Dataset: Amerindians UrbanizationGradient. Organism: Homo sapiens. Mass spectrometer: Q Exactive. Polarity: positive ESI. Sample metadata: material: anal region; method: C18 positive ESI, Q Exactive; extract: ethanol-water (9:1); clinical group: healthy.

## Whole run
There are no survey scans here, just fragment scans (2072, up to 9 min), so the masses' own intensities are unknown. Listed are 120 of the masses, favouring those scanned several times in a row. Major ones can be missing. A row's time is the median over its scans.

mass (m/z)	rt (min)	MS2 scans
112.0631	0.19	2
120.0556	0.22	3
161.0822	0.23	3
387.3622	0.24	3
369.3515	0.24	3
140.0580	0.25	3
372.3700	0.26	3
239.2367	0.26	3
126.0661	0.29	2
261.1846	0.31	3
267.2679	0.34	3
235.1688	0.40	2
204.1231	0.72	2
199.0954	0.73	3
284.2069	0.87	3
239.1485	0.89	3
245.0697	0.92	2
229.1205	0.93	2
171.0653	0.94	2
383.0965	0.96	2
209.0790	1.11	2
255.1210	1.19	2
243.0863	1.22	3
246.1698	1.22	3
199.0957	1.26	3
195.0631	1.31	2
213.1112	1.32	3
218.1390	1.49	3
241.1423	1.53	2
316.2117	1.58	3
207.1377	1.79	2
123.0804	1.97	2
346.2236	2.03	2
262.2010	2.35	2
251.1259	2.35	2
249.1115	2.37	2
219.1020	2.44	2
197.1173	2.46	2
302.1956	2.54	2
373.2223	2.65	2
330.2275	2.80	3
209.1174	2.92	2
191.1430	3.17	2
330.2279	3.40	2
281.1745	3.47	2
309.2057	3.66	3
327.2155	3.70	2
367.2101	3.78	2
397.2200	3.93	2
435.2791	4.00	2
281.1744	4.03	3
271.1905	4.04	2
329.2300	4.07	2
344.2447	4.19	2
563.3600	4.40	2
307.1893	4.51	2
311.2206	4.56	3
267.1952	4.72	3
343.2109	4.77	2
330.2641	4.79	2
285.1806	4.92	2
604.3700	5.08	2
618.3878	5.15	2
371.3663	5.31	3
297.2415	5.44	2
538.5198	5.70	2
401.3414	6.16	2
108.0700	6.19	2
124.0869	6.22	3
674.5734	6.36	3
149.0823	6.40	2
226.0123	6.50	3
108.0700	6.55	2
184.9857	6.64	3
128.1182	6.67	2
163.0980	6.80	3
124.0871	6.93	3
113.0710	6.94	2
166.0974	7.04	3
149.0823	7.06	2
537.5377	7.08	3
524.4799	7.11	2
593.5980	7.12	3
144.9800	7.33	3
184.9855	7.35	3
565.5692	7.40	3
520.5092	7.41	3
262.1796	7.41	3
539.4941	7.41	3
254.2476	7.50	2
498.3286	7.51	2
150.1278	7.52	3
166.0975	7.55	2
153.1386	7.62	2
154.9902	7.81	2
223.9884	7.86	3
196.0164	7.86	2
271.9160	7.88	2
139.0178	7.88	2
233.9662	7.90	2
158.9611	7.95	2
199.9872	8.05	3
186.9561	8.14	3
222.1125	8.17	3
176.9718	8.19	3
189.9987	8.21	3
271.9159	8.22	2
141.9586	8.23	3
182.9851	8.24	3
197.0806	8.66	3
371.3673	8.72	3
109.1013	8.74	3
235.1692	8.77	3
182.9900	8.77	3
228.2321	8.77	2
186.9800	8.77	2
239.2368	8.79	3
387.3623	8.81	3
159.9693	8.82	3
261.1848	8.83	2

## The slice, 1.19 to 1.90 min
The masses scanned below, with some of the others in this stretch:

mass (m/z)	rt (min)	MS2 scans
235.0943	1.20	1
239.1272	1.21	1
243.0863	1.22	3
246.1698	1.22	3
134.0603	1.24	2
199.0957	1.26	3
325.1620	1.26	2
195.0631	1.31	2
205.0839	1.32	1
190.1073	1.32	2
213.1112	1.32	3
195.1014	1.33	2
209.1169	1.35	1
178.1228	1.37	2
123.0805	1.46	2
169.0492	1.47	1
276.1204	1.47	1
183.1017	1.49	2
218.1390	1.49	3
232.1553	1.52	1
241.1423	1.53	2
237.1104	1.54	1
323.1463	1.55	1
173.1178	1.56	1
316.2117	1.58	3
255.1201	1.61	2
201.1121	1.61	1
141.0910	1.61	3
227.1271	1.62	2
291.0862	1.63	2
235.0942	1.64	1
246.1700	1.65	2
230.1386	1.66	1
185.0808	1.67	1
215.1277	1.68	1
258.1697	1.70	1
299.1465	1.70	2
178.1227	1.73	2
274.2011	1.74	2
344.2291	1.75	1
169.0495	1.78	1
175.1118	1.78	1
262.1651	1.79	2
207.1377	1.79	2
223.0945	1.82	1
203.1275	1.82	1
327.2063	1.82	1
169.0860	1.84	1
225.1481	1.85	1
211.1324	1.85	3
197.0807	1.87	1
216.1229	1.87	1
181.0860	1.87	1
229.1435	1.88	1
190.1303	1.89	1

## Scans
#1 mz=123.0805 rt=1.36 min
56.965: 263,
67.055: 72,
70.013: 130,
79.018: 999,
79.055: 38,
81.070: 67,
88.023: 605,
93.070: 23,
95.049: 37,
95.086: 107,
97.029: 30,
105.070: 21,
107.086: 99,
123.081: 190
Likely formula C8H10O ([M+H]+, ion C8H11O+). Estimated probability 0.98.

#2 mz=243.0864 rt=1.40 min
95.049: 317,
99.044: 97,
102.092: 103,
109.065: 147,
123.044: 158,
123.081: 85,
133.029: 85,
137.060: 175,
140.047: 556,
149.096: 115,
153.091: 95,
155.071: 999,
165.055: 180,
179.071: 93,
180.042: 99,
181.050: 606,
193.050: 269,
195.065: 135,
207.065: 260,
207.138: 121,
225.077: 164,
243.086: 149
Likely formula C11H14O6 ([M+H]+, ion C11H15O6+). Estimated probability 0.97. Likely class: Organooxygen compounds.
Possible structures for C11H14O6 [M+H]+ (probability): 0.48 2,3-dihydroxy-1-(4-hydroxy-3,5-dimethoxyphenyl)propan-1-one, COc1cc(C(=O)C(O)CO)cc(OC)c1O | 0.04 methyl 2-hydroxy-2-(4-hydroxy-3,5-dimethoxyphenyl)acetate, COC(=O)C(O)c1cc(OC)c(O)c(OC)c1 | 0.48 none of these

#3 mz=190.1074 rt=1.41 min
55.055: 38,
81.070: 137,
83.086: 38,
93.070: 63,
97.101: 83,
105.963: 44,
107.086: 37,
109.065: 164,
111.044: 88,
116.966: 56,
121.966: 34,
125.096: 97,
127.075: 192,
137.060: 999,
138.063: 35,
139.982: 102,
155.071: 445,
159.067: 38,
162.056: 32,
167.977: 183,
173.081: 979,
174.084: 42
Ion formula C8H16NO4+; adduct and structure open. Estimated probability 1.00.

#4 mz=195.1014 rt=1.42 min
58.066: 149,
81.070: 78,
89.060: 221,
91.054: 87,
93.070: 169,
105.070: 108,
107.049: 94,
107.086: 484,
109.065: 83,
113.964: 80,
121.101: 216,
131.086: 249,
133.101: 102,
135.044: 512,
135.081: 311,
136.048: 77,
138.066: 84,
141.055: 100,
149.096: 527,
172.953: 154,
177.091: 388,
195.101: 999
Ion formula C11H15O3+; adduct and structure open. Estimated probability 1.00.

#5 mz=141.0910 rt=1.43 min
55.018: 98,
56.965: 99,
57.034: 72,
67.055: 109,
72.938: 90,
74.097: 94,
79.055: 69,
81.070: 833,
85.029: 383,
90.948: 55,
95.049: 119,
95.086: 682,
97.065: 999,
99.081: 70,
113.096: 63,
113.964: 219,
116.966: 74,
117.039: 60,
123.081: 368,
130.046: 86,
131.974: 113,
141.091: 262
Ion formula C8H13O2+; adduct and structure open. Estimated probability 1.00.

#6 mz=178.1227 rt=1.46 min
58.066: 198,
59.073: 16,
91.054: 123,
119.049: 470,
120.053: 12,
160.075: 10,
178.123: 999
Ion formula C11H16NO+; adduct and structure open. Estimated probability 1.00. Likely class: Benzene and substituted derivatives.
Possible structures for C11H16NO [M]+ (probability): 0.31 (3-formylphenyl)methyl-trimethylazanium, C[N+](C)(C)Cc1cccc(C=O)c1 | 0.27 (2-formylphenyl)methyl-trimethylazanium, C[N+](C)(C)Cc1ccccc1C=O | 0.16 trimethyl(phenacyl)azanium, C[N+](C)(C)CC(=O)c1ccccc1 | 0.04 (4-formylphenyl)methyl-trimethylazanium, C[N+](C)(C)Cc1ccc(C=O)cc1 | 0.22 none of these

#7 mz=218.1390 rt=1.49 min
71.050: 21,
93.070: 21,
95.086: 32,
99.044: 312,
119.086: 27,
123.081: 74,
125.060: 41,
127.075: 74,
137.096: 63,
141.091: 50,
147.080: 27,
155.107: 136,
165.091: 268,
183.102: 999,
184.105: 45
Likely formula C10H16O4 ([M+NH4]+, ion C10H20NO4+). Estimated probability 0.99.
Possible structures for C10H16O4 [M+NH4]+ (probability): 0.18 6,9-dioxo-decanoic acid, CC(=O)CCC(=O)CCCCC(=O)O | 0.82 none of these

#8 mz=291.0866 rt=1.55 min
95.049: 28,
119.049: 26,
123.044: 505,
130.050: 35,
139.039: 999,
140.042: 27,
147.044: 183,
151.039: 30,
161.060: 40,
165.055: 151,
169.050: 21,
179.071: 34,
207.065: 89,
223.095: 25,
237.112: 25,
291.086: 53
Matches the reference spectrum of epicatechin. Formula C15H14O6, ion [M+H]+, structure c1(O)cc(C2Oc3cc(O)cc(O)c3CC2O)ccc1O. The spectrum does not separate it from 3`,4,4`,5,7-Pentahydroxyflavan (Oc1cc(O)c2c(c1)OC(c1ccc(O)c(O)c1)CC2O).

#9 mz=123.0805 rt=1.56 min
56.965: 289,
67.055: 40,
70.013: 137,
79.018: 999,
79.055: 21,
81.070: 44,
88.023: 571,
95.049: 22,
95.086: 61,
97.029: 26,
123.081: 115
Likely formula C8H10O ([M+H]+, ion C8H11O+). Estimated probability 0.99.

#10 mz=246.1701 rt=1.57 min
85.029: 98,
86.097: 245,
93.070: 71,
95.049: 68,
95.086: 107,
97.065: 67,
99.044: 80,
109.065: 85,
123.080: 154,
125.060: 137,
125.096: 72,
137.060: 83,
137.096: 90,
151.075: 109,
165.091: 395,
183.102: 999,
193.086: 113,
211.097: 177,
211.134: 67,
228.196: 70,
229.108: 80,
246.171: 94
Best ion formula, uncertain: C12H24NO4+. Estimated probability 0.88.

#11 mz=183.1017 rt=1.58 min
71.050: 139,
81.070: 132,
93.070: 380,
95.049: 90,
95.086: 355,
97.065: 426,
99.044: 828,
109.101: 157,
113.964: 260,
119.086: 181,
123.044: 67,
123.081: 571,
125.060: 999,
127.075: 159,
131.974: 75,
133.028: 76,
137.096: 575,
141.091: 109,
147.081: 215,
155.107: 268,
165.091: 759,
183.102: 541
Ion formula C10H15O3+; adduct and structure open. Estimated probability 1.00.

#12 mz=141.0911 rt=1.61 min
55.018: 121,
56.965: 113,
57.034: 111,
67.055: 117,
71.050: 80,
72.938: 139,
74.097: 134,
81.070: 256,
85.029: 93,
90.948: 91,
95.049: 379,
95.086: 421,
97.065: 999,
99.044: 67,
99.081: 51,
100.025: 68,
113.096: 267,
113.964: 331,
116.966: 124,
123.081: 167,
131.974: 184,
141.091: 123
Ion formula C8H13O2+; adduct and structure open. May be an in-source fragment. Estimated probability 0.99.

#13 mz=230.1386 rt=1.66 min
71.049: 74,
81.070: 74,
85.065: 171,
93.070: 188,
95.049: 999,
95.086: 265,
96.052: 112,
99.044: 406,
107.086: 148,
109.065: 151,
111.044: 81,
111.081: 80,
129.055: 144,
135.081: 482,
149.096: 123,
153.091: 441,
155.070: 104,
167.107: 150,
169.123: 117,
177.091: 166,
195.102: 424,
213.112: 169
Ion formula C11H20NO4+; adduct and structure open. Estimated probability 1.00.

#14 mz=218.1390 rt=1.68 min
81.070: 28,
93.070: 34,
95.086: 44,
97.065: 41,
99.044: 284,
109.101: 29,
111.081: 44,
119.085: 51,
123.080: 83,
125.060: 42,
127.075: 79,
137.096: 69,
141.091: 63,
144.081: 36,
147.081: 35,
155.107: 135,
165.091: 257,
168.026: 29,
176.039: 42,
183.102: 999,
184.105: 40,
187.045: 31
Likely formula C10H16O4 ([M+NH4]+, ion C10H20NO4+). Estimated probability 0.98.
Possible structures for C10H16O4 [M+NH4]+ (probability): 0.17 6,9-dioxo-decanoic acid, CC(=O)CCC(=O)CCCCC(=O)O | 0.83 none of these

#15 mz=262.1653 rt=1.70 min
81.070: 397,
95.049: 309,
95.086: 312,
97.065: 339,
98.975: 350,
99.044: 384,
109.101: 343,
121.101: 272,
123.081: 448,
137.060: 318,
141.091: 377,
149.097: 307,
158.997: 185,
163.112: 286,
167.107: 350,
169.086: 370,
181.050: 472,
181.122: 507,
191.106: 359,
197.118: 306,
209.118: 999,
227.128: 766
Likely formula C12H20O5 ([M+NH4]+, ion C12H24NO5+). Estimated probability 0.97.

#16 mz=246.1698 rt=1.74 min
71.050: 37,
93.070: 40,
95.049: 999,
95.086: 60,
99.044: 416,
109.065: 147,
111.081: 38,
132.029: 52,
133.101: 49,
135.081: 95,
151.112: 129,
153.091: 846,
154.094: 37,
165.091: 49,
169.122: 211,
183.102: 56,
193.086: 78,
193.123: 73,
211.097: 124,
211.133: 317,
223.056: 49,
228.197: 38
Likely formula C12H20O4 ([M+NH4]+, ion C12H24NO4+). Estimated probability 0.97.
Possible structures for C12H20O4 [M+NH4]+ (probability): 0.11 CC(=O)CCC(=O)CCCCCCC(=O)O (in silico) | 0.89 none of these

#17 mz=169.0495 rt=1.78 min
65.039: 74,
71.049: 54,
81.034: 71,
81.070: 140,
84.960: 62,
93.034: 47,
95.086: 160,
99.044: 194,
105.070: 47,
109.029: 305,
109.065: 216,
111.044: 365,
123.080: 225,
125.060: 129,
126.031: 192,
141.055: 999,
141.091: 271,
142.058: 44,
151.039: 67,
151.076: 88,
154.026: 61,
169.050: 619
Ion formula C8H9O4+; adduct and structure open. Estimated probability 1.00.

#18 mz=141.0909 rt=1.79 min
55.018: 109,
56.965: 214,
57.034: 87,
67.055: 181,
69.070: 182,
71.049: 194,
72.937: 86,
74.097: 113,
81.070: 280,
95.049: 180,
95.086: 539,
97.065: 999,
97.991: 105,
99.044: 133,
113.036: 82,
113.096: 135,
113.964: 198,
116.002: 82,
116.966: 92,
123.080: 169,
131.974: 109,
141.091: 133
Ion formula C8H13O2+; adduct and structure open. Estimated probability 1.00.
Possible structures (probability): 0.21 3-(oxan-2-yl)propanoic acid, O=C(O)CCC1CCCCO1 as [M+H-H2O]+ | 0.10 Dimedone, CC1(C)CC(=O)CC(=O)C1 as [M+H]+ | 0.06 5-(1-hydroxy-2-methylpropyl)oxolan-2-one, CC(C)C(O)C1CCC(=O)O1 as [M+H-H2O]+ | 0.63 none of these

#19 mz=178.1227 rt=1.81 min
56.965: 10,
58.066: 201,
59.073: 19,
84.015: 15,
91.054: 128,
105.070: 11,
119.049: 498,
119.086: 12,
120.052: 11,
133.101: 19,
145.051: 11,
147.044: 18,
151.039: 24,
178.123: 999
Ion formula C11H16NO+; adduct and structure open. Estimated probability 1.00.
Possible structures for C11H16NO [M]+ (probability): 0.16 (2-formylphenyl)methyl-trimethylazanium, C[N+](C)(C)Cc1ccccc1C=O | 0.09 trimethyl(phenacyl)azanium, C[N+](C)(C)CC(=O)c1ccccc1 | 0.06 (3-formylphenyl)methyl-trimethylazanium, C[N+](C)(C)Cc1cccc(C=O)c1 | 0.69 none of these

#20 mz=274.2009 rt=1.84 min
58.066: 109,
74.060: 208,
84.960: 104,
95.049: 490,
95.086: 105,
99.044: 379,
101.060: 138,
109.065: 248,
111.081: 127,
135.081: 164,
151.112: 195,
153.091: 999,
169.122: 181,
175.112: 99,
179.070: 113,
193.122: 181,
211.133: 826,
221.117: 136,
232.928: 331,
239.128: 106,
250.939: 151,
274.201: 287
Best ion formula, uncertain: C14H28NO4+. Estimated probability 0.69.

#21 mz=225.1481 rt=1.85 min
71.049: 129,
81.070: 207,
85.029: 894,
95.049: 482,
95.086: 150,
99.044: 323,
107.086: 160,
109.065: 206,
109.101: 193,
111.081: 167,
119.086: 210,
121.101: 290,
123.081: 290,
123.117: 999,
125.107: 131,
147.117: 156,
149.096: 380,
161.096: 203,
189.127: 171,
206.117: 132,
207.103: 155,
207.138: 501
Ion formula C13H21O3+; adduct and structure open. Estimated probability 1.00.

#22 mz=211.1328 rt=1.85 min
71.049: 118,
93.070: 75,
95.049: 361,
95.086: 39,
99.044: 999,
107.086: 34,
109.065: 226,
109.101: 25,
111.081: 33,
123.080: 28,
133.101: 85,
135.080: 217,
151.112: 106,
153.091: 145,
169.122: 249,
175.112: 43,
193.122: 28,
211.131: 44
Ion formula C12H19O3+; adduct and structure open. Estimated probability 1.00.

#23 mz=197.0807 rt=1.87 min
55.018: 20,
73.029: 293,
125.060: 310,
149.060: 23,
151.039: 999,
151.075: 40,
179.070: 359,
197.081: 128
Neutral losses: H2O to 179.070, C2H6O to 151.039. [M+H]+ of C10H12O4; best candidate, uncertain: beta-Hydroxypropiovanillone, COc1cc(C(=O)CCO)ccc1O. Estimated probability 0.57.
Possible structures for C10H12O4 [M+H]+ (probability): 0.57 beta-Hydroxypropiovanillone, COc1cc(C(=O)CCO)ccc1O | 0.03 3-hydroxy-1-(3-hydroxy-4-methoxyphenyl)propan-1-one, COc1ccc(C(=O)CCO)cc1O | 0.40 none of these

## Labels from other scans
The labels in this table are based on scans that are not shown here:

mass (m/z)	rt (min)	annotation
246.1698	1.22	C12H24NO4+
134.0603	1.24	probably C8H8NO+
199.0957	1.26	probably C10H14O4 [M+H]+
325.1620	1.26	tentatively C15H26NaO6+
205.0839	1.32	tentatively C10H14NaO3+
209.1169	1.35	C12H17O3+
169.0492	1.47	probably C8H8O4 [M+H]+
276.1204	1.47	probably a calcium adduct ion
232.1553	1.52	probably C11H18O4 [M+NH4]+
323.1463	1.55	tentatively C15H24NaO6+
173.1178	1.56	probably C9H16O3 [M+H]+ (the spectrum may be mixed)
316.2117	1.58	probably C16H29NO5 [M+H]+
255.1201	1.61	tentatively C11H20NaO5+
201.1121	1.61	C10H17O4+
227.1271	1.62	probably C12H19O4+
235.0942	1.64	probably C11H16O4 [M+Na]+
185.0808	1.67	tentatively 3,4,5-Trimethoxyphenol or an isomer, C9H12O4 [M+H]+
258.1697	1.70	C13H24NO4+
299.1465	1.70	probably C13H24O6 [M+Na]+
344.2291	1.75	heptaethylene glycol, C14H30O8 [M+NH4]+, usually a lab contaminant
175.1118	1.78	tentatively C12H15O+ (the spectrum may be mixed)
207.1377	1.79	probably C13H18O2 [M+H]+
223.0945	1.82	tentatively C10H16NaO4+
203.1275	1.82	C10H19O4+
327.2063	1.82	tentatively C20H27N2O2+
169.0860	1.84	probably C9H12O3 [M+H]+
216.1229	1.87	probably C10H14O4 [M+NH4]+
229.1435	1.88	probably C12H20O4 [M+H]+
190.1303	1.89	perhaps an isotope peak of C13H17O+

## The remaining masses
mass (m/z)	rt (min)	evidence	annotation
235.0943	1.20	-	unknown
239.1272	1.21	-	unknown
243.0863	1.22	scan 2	probably C11H14O6 [M+H]+
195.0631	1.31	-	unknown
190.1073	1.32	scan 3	C8H16NO4+
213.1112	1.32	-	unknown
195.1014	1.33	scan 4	C11H15O3+
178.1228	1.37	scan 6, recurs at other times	C11H16NO+ (perhaps background, or a peak's tail)
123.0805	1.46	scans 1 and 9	probably C8H10O [M+H]+
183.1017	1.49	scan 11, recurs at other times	C10H15O3+ (perhaps background, or a peak's tail)
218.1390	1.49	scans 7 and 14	probably C10H16O4 [M+NH4]+
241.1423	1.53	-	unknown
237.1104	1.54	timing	probably [M+Na]+ of the molecule that gives 232.1553 (C11H18O4)
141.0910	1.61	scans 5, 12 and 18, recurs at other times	C8H13O2+ (perhaps background, or a peak's tail)
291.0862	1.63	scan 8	putatively epicatechin or an isomer, C15H14O6 [M+H]+
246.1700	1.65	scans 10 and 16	probably C12H20O4 [M+NH4]+
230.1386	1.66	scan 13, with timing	probably [M+NH4]+ of the molecule that gives 235.0942 (C11H16O4)
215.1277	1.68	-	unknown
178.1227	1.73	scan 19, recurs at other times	C11H16NO+ (perhaps background, or a peak's tail)
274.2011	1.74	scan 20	tentatively C14H28NO4+
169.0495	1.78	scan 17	C8H9O4+
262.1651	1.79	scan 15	probably C12H20O5 [M+NH4]+
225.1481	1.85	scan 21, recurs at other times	C13H21O3+ (perhaps background, or a peak's tail)
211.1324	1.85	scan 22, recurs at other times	C12H19O3+ (perhaps background, or a peak's tail)
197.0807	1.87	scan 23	tentatively beta-Hydroxypropiovanillone, C10H12O4 [M+H]+
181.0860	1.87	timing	probably [M+H-H2O]+ of the molecule that gives 216.1229 (C10H14O4)

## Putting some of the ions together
- At 1.52 min, 2 masses probably come from one molecule, C11H18O4: 232.1553 [M+NH4]+ and 237.1104 [M+Na]+.
- At 1.64 min, 2 masses probably come from one molecule, C11H16O4: 235.0942 [M+Na]+ and 230.1386 [M+NH4]+.
- At 1.87 min, 2 masses probably come from one molecule, C10H14O4: 216.1229 [M+NH4]+ and 181.0860 [M+H-H2O]+.